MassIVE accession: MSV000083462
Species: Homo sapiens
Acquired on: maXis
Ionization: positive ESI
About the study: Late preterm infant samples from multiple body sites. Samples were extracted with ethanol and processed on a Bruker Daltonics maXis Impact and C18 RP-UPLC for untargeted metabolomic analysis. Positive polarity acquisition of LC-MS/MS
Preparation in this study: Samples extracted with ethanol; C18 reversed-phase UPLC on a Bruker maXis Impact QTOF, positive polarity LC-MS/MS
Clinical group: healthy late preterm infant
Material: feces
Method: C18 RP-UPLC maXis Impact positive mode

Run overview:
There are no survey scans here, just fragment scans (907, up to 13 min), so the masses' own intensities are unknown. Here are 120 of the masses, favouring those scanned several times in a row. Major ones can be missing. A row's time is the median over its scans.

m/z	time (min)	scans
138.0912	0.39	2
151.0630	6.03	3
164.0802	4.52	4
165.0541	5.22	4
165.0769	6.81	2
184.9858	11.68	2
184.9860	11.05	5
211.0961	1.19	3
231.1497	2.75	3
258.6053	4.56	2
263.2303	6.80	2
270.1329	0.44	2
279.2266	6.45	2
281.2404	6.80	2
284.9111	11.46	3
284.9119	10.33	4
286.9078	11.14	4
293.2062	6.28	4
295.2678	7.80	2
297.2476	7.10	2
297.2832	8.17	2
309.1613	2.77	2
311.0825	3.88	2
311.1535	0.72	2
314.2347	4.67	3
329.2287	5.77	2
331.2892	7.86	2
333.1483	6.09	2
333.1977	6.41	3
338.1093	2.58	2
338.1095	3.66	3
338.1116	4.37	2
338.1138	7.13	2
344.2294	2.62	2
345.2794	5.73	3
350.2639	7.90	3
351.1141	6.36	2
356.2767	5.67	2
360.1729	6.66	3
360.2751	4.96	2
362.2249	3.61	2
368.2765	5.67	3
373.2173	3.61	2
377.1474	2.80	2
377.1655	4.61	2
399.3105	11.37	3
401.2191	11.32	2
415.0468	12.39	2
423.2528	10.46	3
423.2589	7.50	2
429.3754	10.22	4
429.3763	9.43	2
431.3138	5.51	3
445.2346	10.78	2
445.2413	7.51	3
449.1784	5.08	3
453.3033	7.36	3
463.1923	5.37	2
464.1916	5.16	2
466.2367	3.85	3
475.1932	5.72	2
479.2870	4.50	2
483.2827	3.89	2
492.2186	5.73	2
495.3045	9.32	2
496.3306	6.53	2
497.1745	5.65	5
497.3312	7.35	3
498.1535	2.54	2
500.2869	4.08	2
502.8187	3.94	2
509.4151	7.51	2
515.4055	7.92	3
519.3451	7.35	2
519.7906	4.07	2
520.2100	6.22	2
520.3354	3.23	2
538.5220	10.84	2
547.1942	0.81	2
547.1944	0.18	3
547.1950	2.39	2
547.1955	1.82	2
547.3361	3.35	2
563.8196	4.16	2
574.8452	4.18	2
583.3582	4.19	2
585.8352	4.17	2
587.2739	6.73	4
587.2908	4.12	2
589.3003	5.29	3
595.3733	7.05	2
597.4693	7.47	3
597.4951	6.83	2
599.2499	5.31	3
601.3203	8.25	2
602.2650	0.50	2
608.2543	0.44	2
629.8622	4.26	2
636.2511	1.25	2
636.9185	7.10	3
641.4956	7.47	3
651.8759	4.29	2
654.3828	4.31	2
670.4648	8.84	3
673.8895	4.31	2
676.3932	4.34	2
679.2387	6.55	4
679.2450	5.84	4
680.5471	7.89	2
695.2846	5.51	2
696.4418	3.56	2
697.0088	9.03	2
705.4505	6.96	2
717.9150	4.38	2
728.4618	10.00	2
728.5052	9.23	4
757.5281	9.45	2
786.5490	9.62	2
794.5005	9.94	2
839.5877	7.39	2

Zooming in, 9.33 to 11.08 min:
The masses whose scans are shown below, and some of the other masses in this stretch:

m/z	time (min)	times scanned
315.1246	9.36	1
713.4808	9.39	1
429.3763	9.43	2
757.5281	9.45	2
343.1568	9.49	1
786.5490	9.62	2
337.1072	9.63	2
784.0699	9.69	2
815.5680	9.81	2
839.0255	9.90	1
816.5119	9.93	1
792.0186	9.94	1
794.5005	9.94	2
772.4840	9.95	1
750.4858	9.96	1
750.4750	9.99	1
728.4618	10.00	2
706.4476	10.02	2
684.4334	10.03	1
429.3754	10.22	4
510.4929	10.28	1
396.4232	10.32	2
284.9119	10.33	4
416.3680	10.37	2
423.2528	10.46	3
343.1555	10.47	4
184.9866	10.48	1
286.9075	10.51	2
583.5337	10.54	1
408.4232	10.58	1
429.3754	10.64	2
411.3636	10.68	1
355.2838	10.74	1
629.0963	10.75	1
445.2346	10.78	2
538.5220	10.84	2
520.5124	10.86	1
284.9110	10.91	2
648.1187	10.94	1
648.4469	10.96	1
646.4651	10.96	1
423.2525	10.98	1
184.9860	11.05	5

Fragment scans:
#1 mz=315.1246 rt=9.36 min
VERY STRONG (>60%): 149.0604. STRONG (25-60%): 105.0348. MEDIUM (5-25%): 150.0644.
Likely Diethylene glycol dibenzoate, O=C(OCCOCCOC(=O)c1ccccc1)c1ccccc1 or a close isomer (C18H18O5, [M+H]+).
Peak formulas, by exact mass: 149.0604 C9H9O2+; 105.0348 C7H5O+
Possible structures for C18H18O5 [M+H]+ (probability): Diethylene glycol dibenzoate, O=C(OCCOCCOC(=O)c1ccccc1)c1ccccc1 (0.45); not listed (0.55)

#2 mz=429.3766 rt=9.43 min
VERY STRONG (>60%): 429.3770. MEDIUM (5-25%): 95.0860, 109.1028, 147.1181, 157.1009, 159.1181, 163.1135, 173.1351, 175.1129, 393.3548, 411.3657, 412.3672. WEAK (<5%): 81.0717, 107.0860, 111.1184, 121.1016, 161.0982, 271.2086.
Ion C29H49O2+, likely [M+H]+ of C29H48O2; structure open.
Peak formulas, by exact mass: 429.3770 C29H49O2+ (precursor); 411.3657 C29H47O+ (H2O lost); 393.3548 C29H45+ (2 H2O lost); 271.2086 C19H27O+; 175.1129 C12H15O+; 163.1135 C11H15O+; 161.0982 C11H13O+; 159.1181 C12H15+; 157.1009 C12H13+; 147.1181 C11H15+; 121.1016 C9H13+; 111.1184 C8H15+; 109.1028 C8H13+; 107.0860 C8H11+; 95.0860 C7H11+; 81.0717 C6H9+
Possible structures for C29H48O2 [M+H]+ (probability): CCC(CCC(C)C1CCC2C3C(=O)C=C4CC(O)CCC4(C)C3CCC12C)C(C)C (0.28); CCC(CCC(C)C1CCC2C3C(C=O)=C4CC(O)CCC4(C)C3CCC12C)C(C)C (0.04); 6alpha-hydroxystigmast-4-en-3-one, CCC(CCC(C)C1CCC2C3CC(O)C4=CC(=O)CCC4(C)C3CCC12C)C(C)C (0.03); not listed (0.65)

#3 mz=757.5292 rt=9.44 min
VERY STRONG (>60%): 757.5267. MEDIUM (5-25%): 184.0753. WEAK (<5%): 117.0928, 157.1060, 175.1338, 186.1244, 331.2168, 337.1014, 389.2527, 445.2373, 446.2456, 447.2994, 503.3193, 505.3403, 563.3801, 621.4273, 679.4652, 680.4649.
Tentative composition C42H75N2NaO6P+. Another ion of the same compound would help confirm this.
Peak formulas, by exact mass: 757.5267 C42H75N2NaO6P+ (precursor); 503.3193 C23H49N2NaO6P+; 186.1244 C11H17NNa+; 175.1338 C9H19O3+; 117.0928 C6H13O2+

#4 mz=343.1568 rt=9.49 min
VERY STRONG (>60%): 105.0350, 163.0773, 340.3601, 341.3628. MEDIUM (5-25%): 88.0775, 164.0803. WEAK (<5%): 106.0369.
The ion is C20H23O5+. Much of the strong signal is not assigned to this ion.

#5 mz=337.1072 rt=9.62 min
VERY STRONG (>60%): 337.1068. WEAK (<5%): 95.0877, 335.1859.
Tentative composition C18H18NaO5+. A better scan would help confirm this.

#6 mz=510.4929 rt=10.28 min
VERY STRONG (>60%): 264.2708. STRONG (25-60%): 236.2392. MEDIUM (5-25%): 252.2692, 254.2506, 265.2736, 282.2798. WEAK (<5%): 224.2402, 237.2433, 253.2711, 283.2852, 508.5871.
A weak lead: Cer 32:1;O2, C32H63NO3, [M+H]+.
Peak formulas, by exact mass: 282.2798 C18H36NO+; 264.2708 C18H34N+; 254.2506 C16H32NO+; 252.2692 C17H34N+; 236.2392 C16H30N+; 224.2402 C15H30N+

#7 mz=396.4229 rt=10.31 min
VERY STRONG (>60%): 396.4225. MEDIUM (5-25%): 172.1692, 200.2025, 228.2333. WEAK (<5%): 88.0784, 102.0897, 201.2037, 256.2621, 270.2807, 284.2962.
Tentative composition C26H54NO+. A better scan would help confirm this.
Peak formulas, by exact mass: 396.4225 C26H54NO+ (precursor); 284.2962 C18H38NO+; 270.2807 C17H36NO+; 256.2621 C16H34NO+; 228.2333 C14H30NO+; 200.2025 C12H26NO+; 172.1692 C10H22NO+; 102.0897 C5H12NO+
Possible structures for C26H53NO [M+H]+ (probability): N-octadecyloctanamide, CCCCCCCCCCCCCCCCCCNC(=O)CCCCCCC (0.18); 2,3-dimethyl-N-octadecylhexanamide, CCCCCCCCCCCCCCCCCCNC(=O)C(C)C(C)CCC (0.09); 2-ethyl-N-octadecylhexanamide, CCCCCCCCCCCCCCCCCCNC(=O)C(CC)CCCC (0.03); not listed (0.70)

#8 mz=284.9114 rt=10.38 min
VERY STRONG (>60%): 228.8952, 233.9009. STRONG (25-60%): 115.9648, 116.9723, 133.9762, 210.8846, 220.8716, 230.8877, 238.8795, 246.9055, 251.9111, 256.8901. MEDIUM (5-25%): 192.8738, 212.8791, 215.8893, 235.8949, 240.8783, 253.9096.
Reads as inorganic or metal-containing ion.

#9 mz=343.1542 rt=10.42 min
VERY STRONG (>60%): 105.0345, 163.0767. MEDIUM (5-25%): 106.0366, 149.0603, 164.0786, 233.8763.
Tentatively Di(propylene glycol) dibenzoate, CC(COCC(C)OC(=O)c1ccccc1)OC(=O)c1ccccc1 (C20H22O5, [M+H]+). Class: Benzene and substituted derivatives.
Peak formulas, by exact mass: 163.0767 C10H11O2+; 149.0603 C9H9O2+; 105.0345 C7H5O+
Possible structures for C20H22O5 [M+H]+ (probability): Di(propylene glycol) dibenzoate, CC(COCC(C)OC(=O)c1ccccc1)OC(=O)c1ccccc1 (0.60); 2-(2-benzoyloxypropoxy)propyl benzoate, CC(COC(=O)c1ccccc1)OCC(C)OC(=O)c1ccccc1 (0.11); 3-(3-benzoyloxypropoxy)propyl benzoate, O=C(OCCCOCCCOC(=O)c1ccccc1)c1ccccc1 (0.10); 2-(1-benzoyloxypropan-2-yloxy)propyl benzoate, CC(COC(=O)c1ccccc1)OC(C)COC(=O)c1ccccc1 (0.09); not listed (0.10)

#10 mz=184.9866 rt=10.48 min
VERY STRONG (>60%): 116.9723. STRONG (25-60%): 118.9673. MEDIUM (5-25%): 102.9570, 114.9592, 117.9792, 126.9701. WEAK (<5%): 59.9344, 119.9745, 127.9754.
Reads as inorganic or metal-containing ion.

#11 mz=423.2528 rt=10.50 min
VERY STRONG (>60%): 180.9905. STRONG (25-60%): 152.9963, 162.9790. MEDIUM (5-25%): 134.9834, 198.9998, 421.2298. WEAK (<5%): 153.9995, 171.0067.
Ion C20H40O7P+, likely [M+H]+ of C20H39O7P; structure open. A better scan would help confirm this.
Peak formulas, by exact mass: 198.9998 C4H8O7P+; 180.9905 C4H6O6P+; 162.9790 C4H4O5P+; 152.9963 C3H6O5P+; 134.9834 C3H4O4P+
Possible structures for C20H39O7P [M+H]+ (probability): dibutyl 2-dibutoxyphosphorylbutanedioate, CCCCOC(=O)CC(C(=O)OCCCC)P(=O)(OCCCC)OCCCC (0.26); (1,4-dioctoxy-1,4-dioxobutan-2-yl)phosphonic acid, CCCCCCCCOC(=O)CC(C(=O)OCCCCCCCC)P(=O)(O)O (0.10); not listed (0.64)

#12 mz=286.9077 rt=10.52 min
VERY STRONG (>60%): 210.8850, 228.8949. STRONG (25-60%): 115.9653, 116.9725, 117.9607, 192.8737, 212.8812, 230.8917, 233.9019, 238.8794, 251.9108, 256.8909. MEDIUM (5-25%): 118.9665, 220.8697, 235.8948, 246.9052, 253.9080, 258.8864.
Reads as inorganic or metal-containing ion.

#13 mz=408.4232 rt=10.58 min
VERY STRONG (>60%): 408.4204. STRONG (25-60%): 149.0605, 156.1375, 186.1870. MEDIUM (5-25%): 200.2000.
[M+H]+ of C27H53NO; a weak lead is N-pentyldocos-11-enamide, CCCCCCCCCCC=CCCCCCCCCCC(=O)NCCCCC or something close to it. A better scan would help confirm this.
Peak formulas, by exact mass: 408.4204 C27H54NO+ (precursor); 200.2000 C12H26NO+; 186.1870 C11H24NO+; 156.1375 C9H18NO+

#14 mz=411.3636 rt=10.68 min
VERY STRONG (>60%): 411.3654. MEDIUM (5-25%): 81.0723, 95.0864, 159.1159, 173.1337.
The ion is C29H47O+. Class: Steroids and steroid derivatives. A better scan would help confirm this.
Peak formulas, by exact mass: 411.3654 C29H47O+ (precursor); 173.1337 C13H17+; 159.1159 C12H15+; 95.0864 C7H11+
Possible structures (probability): Stigmasta-3,5-dien-7-one, CCC(CCC(C)C1CCC2C3C(=O)C=C4C=CCCC4(C)C3CCC12C)C(C)C as [M+H]+ (0.15); 6alpha-hydroxystigmast-4-en-3-one, CCC(CCC(C)C1CCC2C3CC(O)C4=CC(=O)CCC4(C)C3CCC12C)C(C)C as [M+H-H2O]+ (0.08); CCC(CCC(C)C1CCC2C3C(=O)C=C4CC(O)CCC4(C)C3CCC12C)C(C)C as [M+H-H2O]+ (0.06); CCC(CCC(C)C1CCC2C3=CC=C4CC(O)C=CC4(C)C3CCC21C)C(C)C as [M+H]+ (0.04); CCC(CCC(C)C1CCC2C3CC(=O)C4=CC=CCC4(C)C3CCC12C)C(C)C as [M+H]+ (0.03); not listed (0.64)

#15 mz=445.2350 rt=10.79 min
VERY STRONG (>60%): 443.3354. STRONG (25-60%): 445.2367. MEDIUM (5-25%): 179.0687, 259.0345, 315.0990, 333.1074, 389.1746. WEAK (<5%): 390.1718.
Tentative composition C20H39NaO7P+. Much of the strong signal is not assigned to this ion.

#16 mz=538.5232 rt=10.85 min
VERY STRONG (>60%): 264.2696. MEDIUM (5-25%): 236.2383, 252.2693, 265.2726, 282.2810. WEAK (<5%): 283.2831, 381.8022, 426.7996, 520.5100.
A weak lead: Cer 34:1;O2, C34H67NO3, [M+H]+. A better scan would help confirm this.
Peak formulas, by exact mass: 282.2810 C18H36NO+; 264.2696 C18H34N+; 252.2693 C17H34N+; 236.2383 C16H30N+

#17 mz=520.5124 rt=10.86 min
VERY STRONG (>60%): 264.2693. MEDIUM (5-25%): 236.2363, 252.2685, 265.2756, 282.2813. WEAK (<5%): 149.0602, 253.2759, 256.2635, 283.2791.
Elutes with scan 16, and the two masses fit one molecule, C34H67NO3, as [M+H]+ there and [M+H-H2O]+ here. Probably Cer 34:1;O2, C34H67NO3, as [M+H-H2O]+.
Peak formulas, by exact mass: 282.2813 C18H36NO+; 264.2693 C18H34N+; 252.2685 C17H34N+; 236.2363 C16H30N+

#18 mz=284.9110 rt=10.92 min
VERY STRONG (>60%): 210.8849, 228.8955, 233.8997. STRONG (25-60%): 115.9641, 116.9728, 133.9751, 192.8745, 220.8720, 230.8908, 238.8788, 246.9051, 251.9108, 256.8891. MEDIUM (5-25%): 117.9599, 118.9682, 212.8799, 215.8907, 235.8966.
Reads as inorganic or metal-containing ion.

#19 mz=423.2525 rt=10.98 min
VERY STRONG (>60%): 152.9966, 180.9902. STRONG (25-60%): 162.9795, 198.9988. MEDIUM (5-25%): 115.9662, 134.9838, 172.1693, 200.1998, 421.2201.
Tentatively dibutyl 2-dibutoxyphosphorylbutanedioate, CCCCOC(=O)CC(C(=O)OCCCC)P(=O)(OCCCC)OCCCC (C20H39O7P, [M+H]+). A better scan would help confirm this.
Peak formulas, by exact mass: 198.9988 C4H8O7P+; 180.9902 C4H6O6P+; 162.9795 C4H4O5P+; 152.9966 C3H6O5P+; 134.9838 C3H4O4P+
Possible structures for C20H39O7P [M+H]+ (probability): dibutyl 2-dibutoxyphosphorylbutanedioate, CCCCOC(=O)CC(C(=O)OCCCC)P(=O)(OCCCC)OCCCC (0.55); not listed (0.45)

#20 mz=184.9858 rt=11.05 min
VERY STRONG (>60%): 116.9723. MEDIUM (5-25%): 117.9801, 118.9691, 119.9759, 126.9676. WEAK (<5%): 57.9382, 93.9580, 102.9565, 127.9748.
Reads as inorganic or metal-containing ion.

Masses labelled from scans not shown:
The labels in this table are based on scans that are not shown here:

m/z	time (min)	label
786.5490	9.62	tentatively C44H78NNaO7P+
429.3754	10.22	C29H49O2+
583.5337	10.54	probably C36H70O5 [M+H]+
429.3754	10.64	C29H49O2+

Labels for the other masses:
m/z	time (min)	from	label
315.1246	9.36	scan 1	likely Diethylene glycol dibenzoate or an isomer, C18H18O5 [M+H]+, usually a lab contaminant
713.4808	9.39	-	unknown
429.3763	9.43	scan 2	probably C29H48O2 [M+H]+
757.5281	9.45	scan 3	tentatively C42H75N2NaO6P+
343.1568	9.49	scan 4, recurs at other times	probably C20H23O5+ (the spectrum may be mixed) (perhaps background, or a peak's tail)
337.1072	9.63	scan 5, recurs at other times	tentatively C18H18NaO5+ (perhaps background, or a peak's tail)
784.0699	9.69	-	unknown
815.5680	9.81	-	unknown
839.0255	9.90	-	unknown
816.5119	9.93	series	likely a PEG-type polymer or detergent, one of a series with steps of C2H4O
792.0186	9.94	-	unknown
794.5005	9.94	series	likely a PEG-type polymer or detergent, one of a series with steps of C2H4O
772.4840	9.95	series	likely a PEG-type polymer or detergent, one of a series with steps of C2H4O
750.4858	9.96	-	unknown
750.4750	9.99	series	likely a PEG-type polymer or detergent, one of a series with steps of C2H4O
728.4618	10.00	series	likely a PEG-type polymer or detergent, one of a series with steps of C2H4O
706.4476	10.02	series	likely a PEG-type polymer or detergent, one of a series with steps of C2H4O
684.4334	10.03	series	likely a PEG-type polymer or detergent, one of a series with steps of C2H4O
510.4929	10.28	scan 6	tentatively Cer 32:1;O2, C32H63NO3 [M+H]+
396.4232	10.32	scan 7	tentatively C26H54NO+
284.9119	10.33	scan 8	probably an inorganic or metal-containing ion
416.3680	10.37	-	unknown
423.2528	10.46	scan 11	probably C20H39O7P [M+H]+
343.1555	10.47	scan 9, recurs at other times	tentatively Di(propylene glycol) dibenzoate, C20H22O5 [M+H]+, usually a lab contaminant (perhaps background, or a peak's tail)
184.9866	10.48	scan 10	probably an inorganic or metal-containing ion
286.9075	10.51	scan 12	probably an inorganic or metal-containing ion
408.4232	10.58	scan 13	tentatively N-pentyldocos-11-enamide or an isomer, C27H53NO [M+H]+, usually a lab contaminant
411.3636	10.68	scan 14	probably C29H47O+
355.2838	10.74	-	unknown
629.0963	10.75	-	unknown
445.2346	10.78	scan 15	tentatively C20H39NaO7P+ (the spectrum may be mixed)
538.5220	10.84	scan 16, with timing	probably [M+H]+ of the molecule that gives 520.5124 (likely Cer 34:1;O2)
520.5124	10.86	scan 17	likely Cer 34:1;O2, C34H67NO3 [M+H-H2O]+
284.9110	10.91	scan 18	probably an inorganic or metal-containing ion
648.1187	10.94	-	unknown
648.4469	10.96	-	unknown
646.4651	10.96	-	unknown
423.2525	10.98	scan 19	tentatively dibutyl 2-dibutoxyphosphorylbutanedioate, C20H39O7P [M+H]+, usually a lab contaminant
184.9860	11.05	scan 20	probably an inorganic or metal-containing ion

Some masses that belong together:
- At 10.86 min, 2 masses probably come from one molecule, likely Cer 34:1;O2 (C34H67NO3): 520.5124 [M+H-H2O]+ and 538.5220 [M+H]+.